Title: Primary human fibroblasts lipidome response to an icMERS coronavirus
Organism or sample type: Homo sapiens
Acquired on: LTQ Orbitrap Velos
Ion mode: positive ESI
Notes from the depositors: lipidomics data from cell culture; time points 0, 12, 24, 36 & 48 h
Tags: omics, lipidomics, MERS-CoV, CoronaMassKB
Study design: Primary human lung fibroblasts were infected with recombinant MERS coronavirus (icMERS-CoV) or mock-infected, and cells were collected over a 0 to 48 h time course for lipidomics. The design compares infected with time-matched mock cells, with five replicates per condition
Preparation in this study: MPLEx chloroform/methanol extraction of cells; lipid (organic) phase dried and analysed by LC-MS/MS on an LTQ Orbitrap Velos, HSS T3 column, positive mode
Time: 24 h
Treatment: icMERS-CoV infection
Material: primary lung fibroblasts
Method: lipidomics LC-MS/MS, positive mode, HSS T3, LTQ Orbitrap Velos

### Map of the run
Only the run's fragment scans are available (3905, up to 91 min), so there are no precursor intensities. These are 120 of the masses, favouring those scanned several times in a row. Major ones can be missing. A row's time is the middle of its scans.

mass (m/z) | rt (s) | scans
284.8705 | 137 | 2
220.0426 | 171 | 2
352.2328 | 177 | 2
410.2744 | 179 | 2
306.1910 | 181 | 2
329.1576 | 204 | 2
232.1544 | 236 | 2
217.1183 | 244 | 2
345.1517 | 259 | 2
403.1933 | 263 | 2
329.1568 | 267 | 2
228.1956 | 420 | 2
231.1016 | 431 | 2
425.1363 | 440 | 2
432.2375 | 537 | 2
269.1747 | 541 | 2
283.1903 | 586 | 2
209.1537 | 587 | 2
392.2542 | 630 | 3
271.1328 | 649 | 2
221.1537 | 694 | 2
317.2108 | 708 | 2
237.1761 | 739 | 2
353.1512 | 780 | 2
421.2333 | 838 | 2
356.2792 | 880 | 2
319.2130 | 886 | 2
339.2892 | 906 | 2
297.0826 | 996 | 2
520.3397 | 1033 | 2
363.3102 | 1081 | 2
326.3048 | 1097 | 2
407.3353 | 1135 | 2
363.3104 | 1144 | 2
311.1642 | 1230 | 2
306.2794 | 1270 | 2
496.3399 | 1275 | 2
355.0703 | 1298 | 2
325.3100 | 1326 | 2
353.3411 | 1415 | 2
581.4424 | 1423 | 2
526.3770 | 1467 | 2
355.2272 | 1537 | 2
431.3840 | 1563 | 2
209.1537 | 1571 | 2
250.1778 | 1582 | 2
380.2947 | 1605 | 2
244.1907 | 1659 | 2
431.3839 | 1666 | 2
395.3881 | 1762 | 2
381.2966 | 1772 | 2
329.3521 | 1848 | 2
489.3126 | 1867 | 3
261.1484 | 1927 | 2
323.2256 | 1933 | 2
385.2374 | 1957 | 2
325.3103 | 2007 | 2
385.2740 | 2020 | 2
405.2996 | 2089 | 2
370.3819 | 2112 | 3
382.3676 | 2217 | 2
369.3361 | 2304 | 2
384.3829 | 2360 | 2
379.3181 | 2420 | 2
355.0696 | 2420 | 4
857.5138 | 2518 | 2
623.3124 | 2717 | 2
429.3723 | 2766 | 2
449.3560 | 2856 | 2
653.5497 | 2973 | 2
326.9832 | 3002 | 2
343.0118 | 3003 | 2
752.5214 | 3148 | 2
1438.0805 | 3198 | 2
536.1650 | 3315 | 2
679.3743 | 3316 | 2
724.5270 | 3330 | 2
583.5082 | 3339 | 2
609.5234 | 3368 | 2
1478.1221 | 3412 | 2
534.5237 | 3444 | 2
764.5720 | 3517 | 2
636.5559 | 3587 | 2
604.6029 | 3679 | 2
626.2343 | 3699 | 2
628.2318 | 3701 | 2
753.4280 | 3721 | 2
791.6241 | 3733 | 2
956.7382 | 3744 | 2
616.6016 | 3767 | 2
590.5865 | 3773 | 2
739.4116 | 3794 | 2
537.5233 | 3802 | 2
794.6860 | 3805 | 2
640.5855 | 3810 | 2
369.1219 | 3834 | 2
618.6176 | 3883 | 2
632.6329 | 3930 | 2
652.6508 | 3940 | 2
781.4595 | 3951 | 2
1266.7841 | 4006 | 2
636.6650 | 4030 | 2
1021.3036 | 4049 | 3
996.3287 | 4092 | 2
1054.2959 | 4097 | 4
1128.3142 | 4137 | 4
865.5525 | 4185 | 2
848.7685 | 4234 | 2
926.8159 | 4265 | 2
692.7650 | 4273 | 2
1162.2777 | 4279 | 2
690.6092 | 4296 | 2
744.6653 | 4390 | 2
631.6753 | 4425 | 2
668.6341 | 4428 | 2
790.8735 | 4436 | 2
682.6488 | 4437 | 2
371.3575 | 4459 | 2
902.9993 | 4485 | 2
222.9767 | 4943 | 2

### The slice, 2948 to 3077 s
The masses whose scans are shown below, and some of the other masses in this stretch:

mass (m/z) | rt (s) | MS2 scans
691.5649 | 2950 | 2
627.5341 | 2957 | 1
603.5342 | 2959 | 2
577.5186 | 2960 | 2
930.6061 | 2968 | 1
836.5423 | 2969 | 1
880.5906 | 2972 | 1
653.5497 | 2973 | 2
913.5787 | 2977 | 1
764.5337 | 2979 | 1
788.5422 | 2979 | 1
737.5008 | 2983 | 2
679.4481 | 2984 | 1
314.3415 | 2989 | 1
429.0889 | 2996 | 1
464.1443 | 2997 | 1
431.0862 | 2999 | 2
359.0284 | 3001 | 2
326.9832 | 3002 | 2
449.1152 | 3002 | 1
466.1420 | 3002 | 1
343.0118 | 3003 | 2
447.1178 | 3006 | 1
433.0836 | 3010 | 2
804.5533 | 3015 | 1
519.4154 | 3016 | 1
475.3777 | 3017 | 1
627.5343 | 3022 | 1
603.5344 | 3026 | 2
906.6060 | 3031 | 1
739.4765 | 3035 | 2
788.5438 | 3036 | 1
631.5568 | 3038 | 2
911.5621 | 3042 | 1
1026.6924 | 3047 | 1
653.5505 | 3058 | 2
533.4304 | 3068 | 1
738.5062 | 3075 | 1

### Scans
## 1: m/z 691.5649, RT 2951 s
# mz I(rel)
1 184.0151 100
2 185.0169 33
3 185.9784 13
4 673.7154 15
A weak lead: PE-Cer 36:1;O2, C38H77N2O6P, [M+H]+. The selected precursor is its M+2 isotope peak.

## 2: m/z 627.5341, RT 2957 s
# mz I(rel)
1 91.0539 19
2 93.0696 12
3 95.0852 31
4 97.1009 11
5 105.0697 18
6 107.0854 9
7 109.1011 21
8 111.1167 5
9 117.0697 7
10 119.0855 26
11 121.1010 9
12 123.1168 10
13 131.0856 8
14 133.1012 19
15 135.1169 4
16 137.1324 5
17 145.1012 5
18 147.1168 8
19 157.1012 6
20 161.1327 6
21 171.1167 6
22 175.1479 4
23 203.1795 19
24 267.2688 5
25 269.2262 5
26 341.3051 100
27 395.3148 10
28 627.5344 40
Best ion formula, uncertain: C41H71O4+.
Peak formulas, by exact mass:
  627.5344 C41H71O4+ (precursor)
  395.3148 C24H43O4+
  341.3051 C21H41O3+
  269.2262 C20H29+
  267.2688 C18H35O+
  203.1795 C15H23+
  175.1479 C13H19+
  171.1167 C13H15+
  161.1327 C12H17+
  157.1012 C12H13+
  147.1168 C11H15+
  145.1012 C11H13+
  137.1324 C10H17+
  135.1169 C10H15+
  133.1012 C10H13+
  131.0856 C10H11+
  123.1168 C9H15+
  121.1010 C9H13+
  119.0855 C9H11+
  117.0697 C9H9+
  111.1167 C8H15+
  109.1011 C8H13+
  107.0854 C8H11+
  105.0697 C8H9+
  97.1009 C7H13+
  95.0852 C7H11+
  93.0696 C7H9+
  91.0539 C7H7+

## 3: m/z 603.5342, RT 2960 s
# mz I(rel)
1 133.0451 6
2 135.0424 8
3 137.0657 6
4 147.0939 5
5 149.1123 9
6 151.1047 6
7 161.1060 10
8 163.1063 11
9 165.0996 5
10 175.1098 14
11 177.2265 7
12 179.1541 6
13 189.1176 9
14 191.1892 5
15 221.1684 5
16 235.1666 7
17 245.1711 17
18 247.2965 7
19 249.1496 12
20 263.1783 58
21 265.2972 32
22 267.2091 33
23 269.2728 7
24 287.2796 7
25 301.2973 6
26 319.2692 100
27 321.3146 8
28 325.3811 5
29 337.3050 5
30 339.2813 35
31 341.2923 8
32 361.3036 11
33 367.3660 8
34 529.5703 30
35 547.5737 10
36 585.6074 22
Best ion formula, uncertain: C39H71O4+.

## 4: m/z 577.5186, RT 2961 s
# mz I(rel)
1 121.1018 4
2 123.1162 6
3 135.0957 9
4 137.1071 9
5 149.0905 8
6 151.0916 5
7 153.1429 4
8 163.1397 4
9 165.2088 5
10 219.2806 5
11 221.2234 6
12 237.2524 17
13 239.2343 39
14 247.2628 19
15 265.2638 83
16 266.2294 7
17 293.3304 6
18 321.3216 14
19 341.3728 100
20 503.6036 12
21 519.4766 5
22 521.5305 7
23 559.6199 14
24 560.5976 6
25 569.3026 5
Ion formula C37H69O4+; adduct and structure open. This scan alone may not settle the call. Much of the strong signal is not assigned to this ion.

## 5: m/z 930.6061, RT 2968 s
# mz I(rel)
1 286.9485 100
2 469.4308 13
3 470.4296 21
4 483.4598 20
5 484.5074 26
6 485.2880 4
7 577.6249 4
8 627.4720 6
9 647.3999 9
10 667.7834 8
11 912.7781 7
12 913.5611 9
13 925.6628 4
Best ion formula, uncertain: C49H89NO13P+. This scan alone may not settle the call.

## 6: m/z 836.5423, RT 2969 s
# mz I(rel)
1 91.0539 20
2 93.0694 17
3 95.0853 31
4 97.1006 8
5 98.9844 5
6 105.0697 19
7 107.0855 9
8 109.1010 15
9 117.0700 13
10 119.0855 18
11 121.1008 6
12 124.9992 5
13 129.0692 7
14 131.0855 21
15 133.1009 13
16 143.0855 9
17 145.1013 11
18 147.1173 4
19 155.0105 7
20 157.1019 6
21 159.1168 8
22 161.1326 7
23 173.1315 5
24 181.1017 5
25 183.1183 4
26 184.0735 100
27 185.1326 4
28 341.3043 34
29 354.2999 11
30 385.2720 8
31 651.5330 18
[M+H]+ of PS 40:6, C46H78NO10P.
Peak formulas, by exact mass:
  354.2999 C21H40NO3+
  341.3043 C21H41O3+
  185.1326 C14H17+
  184.0735 C5H15NO4P+
  181.1017 C14H13+
  173.1315 C13H17+
  161.1326 C12H17+
  159.1168 C12H15+
  157.1019 C12H13+
  155.0105 C3H8O5P+
  147.1173 C11H15+
  145.1013 C11H13+
  143.0855 C11H11+
  133.1009 C10H13+
  131.0855 C10H11+
  129.0692 C10H9+
  124.9992 C2H6O4P+
  121.1008 C9H13+
  119.0855 C9H11+
  117.0700 C9H9+
  109.1010 C8H13+
  107.0855 C8H11+
  105.0697 C8H9+
  98.9844 H4O4P+
  97.1006 C7H13+
  95.0853 C7H11+
  93.0694 C7H9+
  91.0539 C7H7+

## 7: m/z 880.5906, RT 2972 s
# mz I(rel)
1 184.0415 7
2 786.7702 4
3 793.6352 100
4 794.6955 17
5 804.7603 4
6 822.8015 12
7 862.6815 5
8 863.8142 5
Best ion formula, uncertain: C45H87NO13P+.

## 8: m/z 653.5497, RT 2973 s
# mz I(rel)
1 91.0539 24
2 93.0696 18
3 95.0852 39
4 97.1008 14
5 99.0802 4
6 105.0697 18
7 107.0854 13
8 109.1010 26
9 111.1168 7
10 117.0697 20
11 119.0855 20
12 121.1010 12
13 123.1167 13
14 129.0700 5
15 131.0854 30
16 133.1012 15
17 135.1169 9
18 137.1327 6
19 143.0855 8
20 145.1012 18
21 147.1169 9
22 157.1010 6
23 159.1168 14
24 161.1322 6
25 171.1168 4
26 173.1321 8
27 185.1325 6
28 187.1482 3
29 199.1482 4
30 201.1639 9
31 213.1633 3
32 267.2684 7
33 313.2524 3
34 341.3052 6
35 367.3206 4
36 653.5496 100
Ion formula C43H73O4+; adduct and structure open. Class: Glycerolipids.
Peak formulas, by exact mass:
  653.5496 C43H73O4+ (precursor)
  367.3206 C23H43O3+
  341.3052 C21H41O3+
  313.2524 C22H33O+
  267.2684 C18H35O+
  213.1633 C16H21+
  201.1639 C15H21+
  199.1482 C15H19+
  187.1482 C14H19+
  185.1325 C14H17+
  173.1321 C13H17+
  171.1168 C13H15+
  161.1322 C12H17+
  159.1168 C12H15+
  157.1010 C12H13+
  147.1169 C11H15+
  145.1012 C11H13+
  143.0855 C11H11+
  137.1327 C10H17+
  135.1169 C10H15+
  133.1012 C10H13+
  131.0854 C10H11+
  129.0700 C10H9+
  123.1167 C9H15+
  121.1010 C9H13+
  119.0855 C9H11+
  117.0697 C9H9+
  111.1168 C8H15+
  109.1010 C8H13+
  107.0854 C8H11+
  105.0697 C8H9+
  99.0802 C6H11O+
  97.1008 C7H13+
  95.0852 C7H11+
  93.0696 C7H9+
  91.0539 C7H7+

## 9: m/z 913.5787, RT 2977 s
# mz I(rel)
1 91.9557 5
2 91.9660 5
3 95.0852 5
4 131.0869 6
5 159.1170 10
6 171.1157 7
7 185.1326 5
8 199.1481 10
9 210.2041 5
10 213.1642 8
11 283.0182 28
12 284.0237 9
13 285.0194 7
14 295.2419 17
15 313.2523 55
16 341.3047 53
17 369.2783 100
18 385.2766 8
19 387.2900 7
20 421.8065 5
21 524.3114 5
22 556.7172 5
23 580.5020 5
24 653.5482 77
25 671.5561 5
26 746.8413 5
Ion C49H86O13P+, likely [M+H]+ of C49H85O13P; structure open. Class: Glycerophospholipids.
Peak formulas, by exact mass:
  387.2900 C25H39O3+
  369.2783 C25H37O2+
  341.3047 C21H41O3+
  313.2523 C22H33O+
  295.2419 C22H31+
  213.1642 C16H21+
  199.1481 C15H19+
  185.1326 C14H17+
  159.1170 C12H15+
  95.0852 C7H11+

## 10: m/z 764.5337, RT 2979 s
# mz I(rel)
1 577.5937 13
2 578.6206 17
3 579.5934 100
Best ion formula, uncertain: C40H77NO10P+. The selected precursor is its M+2 isotope peak.

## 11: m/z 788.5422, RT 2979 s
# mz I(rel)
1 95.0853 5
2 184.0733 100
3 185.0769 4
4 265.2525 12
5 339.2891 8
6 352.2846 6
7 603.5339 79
Lipid: PS 36:2 (C42H78NO10P, [M+H]+). Sum composition; the individual chains are not resolved.
Peak formulas, by exact mass:
  603.5339 C39H71O4+
  352.2846 C21H38NO3+
  339.2891 C21H39O3+
  265.2525 C18H33O+
  95.0853 C7H11+

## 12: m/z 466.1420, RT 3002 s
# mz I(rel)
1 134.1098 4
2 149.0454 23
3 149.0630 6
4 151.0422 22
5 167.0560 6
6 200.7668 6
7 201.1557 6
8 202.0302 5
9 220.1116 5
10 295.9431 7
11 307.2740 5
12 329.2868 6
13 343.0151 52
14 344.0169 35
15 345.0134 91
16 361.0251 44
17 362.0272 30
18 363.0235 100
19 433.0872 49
Low-mass fragments fit 167.0560 C6H7N4O2+, 149.0454 C6H5N4O+.

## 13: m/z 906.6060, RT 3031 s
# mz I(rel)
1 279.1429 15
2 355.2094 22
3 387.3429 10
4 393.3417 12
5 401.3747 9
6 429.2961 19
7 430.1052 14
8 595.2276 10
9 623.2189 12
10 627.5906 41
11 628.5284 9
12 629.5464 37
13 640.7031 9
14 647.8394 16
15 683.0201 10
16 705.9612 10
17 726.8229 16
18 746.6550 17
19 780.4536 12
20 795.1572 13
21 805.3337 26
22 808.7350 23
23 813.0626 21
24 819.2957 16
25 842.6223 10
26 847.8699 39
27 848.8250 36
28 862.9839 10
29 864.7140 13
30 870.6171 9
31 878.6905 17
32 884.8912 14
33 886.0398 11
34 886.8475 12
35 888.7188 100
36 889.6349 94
Lipid: PI 38:3 (C47H85O13P, [M+NH4]+).
Peak formulas, by exact mass:
  628.5284 C40H70NO4+
  627.5906 C39H79O5+
  429.2961 C20H46O7P+
  279.1429 C12H23O7+

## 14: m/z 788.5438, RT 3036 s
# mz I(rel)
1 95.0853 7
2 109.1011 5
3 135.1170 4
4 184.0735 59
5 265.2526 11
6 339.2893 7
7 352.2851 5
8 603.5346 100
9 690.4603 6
[M+H]+ of PS 36:2, C42H78NO10P (rule-based lipid annotation). Sum composition; the individual chains are not resolved.
Peak formulas, by exact mass:
  603.5346 C39H71O4+
  352.2851 C21H38NO3+
  339.2893 C21H39O3+
  265.2526 C18H33O+
  135.1170 C10H15+
  109.1011 C8H13+
  95.0853 C7H11+

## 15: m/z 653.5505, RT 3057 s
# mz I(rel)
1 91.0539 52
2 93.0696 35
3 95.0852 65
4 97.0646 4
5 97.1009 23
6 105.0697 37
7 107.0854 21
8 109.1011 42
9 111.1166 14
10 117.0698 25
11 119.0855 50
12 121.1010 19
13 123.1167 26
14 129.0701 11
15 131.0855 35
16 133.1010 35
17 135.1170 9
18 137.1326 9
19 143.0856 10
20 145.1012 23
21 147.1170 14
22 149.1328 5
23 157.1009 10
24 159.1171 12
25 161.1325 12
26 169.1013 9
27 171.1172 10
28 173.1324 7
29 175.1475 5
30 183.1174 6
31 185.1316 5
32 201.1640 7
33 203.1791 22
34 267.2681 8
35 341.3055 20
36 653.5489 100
Ion formula C43H73O4+; adduct and structure open. Class: Glycerolipids.
Peak formulas, by exact mass:
  653.5489 C43H73O4+ (precursor)
  341.3055 C21H41O3+
  267.2681 C18H35O+
  203.1791 C15H23+
  201.1640 C15H21+
  185.1316 C14H17+
  183.1174 C14H15+
  175.1475 C13H19+
  173.1324 C13H17+
  171.1172 C13H15+
  169.1013 C13H13+
  161.1325 C12H17+
  159.1171 C12H15+
  157.1009 C12H13+
  149.1328 C11H17+
  147.1170 C11H15+
  145.1012 C11H13+
  143.0856 C11H11+
  137.1326 C10H17+
  135.1170 C10H15+
  133.1010 C10H13+
  131.0855 C10H11+
  129.0701 C10H9+
  123.1167 C9H15+
  121.1010 C9H13+
  119.0855 C9H11+
  117.0698 C9H9+
  111.1166 C8H15+
  109.1011 C8H13+
  107.0854 C8H11+
  105.0697 C8H9+
  97.1009 C7H13+
  97.0646 C6H9O+
  95.0852 C7H11+
  93.0696 C7H9+
  91.0539 C7H7+

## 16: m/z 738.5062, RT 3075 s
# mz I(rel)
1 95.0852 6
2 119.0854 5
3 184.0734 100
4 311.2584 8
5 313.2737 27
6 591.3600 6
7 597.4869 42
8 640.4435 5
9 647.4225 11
Ion formula C41H73NO8P+; adduct and structure open. Class: Glycerophospholipids.
Peak formulas, by exact mass:
  597.4869 C39H65O4+
  313.2737 C19H37O3+
  311.2584 C19H35O3+
  184.0734 C5H15NO4P+
  119.0854 C9H11+
  95.0852 C7H11+

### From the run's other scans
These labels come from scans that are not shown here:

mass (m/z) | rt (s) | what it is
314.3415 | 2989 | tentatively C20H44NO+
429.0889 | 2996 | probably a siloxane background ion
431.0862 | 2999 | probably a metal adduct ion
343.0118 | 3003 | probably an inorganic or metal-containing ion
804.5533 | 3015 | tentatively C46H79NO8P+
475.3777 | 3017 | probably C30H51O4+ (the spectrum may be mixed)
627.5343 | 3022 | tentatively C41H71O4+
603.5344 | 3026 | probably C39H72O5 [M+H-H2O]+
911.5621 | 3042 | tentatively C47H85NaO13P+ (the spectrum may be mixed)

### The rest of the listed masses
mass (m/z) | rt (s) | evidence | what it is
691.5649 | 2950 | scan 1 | perhaps an isotope peak of C38H78N2O6P+
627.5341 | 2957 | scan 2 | tentatively C41H71O4+
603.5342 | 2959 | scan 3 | tentatively C39H71O4+
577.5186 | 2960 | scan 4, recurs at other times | probably C37H69O4+ (the spectrum may be mixed) (perhaps background, or a peak's tail)
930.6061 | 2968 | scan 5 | tentatively C49H89NO13P+
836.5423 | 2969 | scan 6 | PS 40:6, C46H78NO10P [M+H]+
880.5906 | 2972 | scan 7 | tentatively C45H87NO13P+
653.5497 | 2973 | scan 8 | C43H73O4+
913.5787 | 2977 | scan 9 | probably C49H85O13P [M+H]+
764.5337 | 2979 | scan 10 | perhaps an isotope peak of C40H77NO10P+
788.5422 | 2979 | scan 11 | PS 36:2, C42H78NO10P [M+H]+
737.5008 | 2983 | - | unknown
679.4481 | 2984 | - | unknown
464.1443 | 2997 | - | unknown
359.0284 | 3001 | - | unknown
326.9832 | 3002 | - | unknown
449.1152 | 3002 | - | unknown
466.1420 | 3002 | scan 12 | unknown
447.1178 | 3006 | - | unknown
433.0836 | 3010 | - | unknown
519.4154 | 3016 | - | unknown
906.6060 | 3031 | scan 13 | PI 38:3, C47H85O13P [M+NH4]+
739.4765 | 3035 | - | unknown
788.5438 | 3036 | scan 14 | PS 36:2, C42H78NO10P [M+H]+
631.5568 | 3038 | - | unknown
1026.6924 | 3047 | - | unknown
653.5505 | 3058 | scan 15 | C43H73O4+
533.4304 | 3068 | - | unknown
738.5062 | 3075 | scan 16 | C41H73NO8P+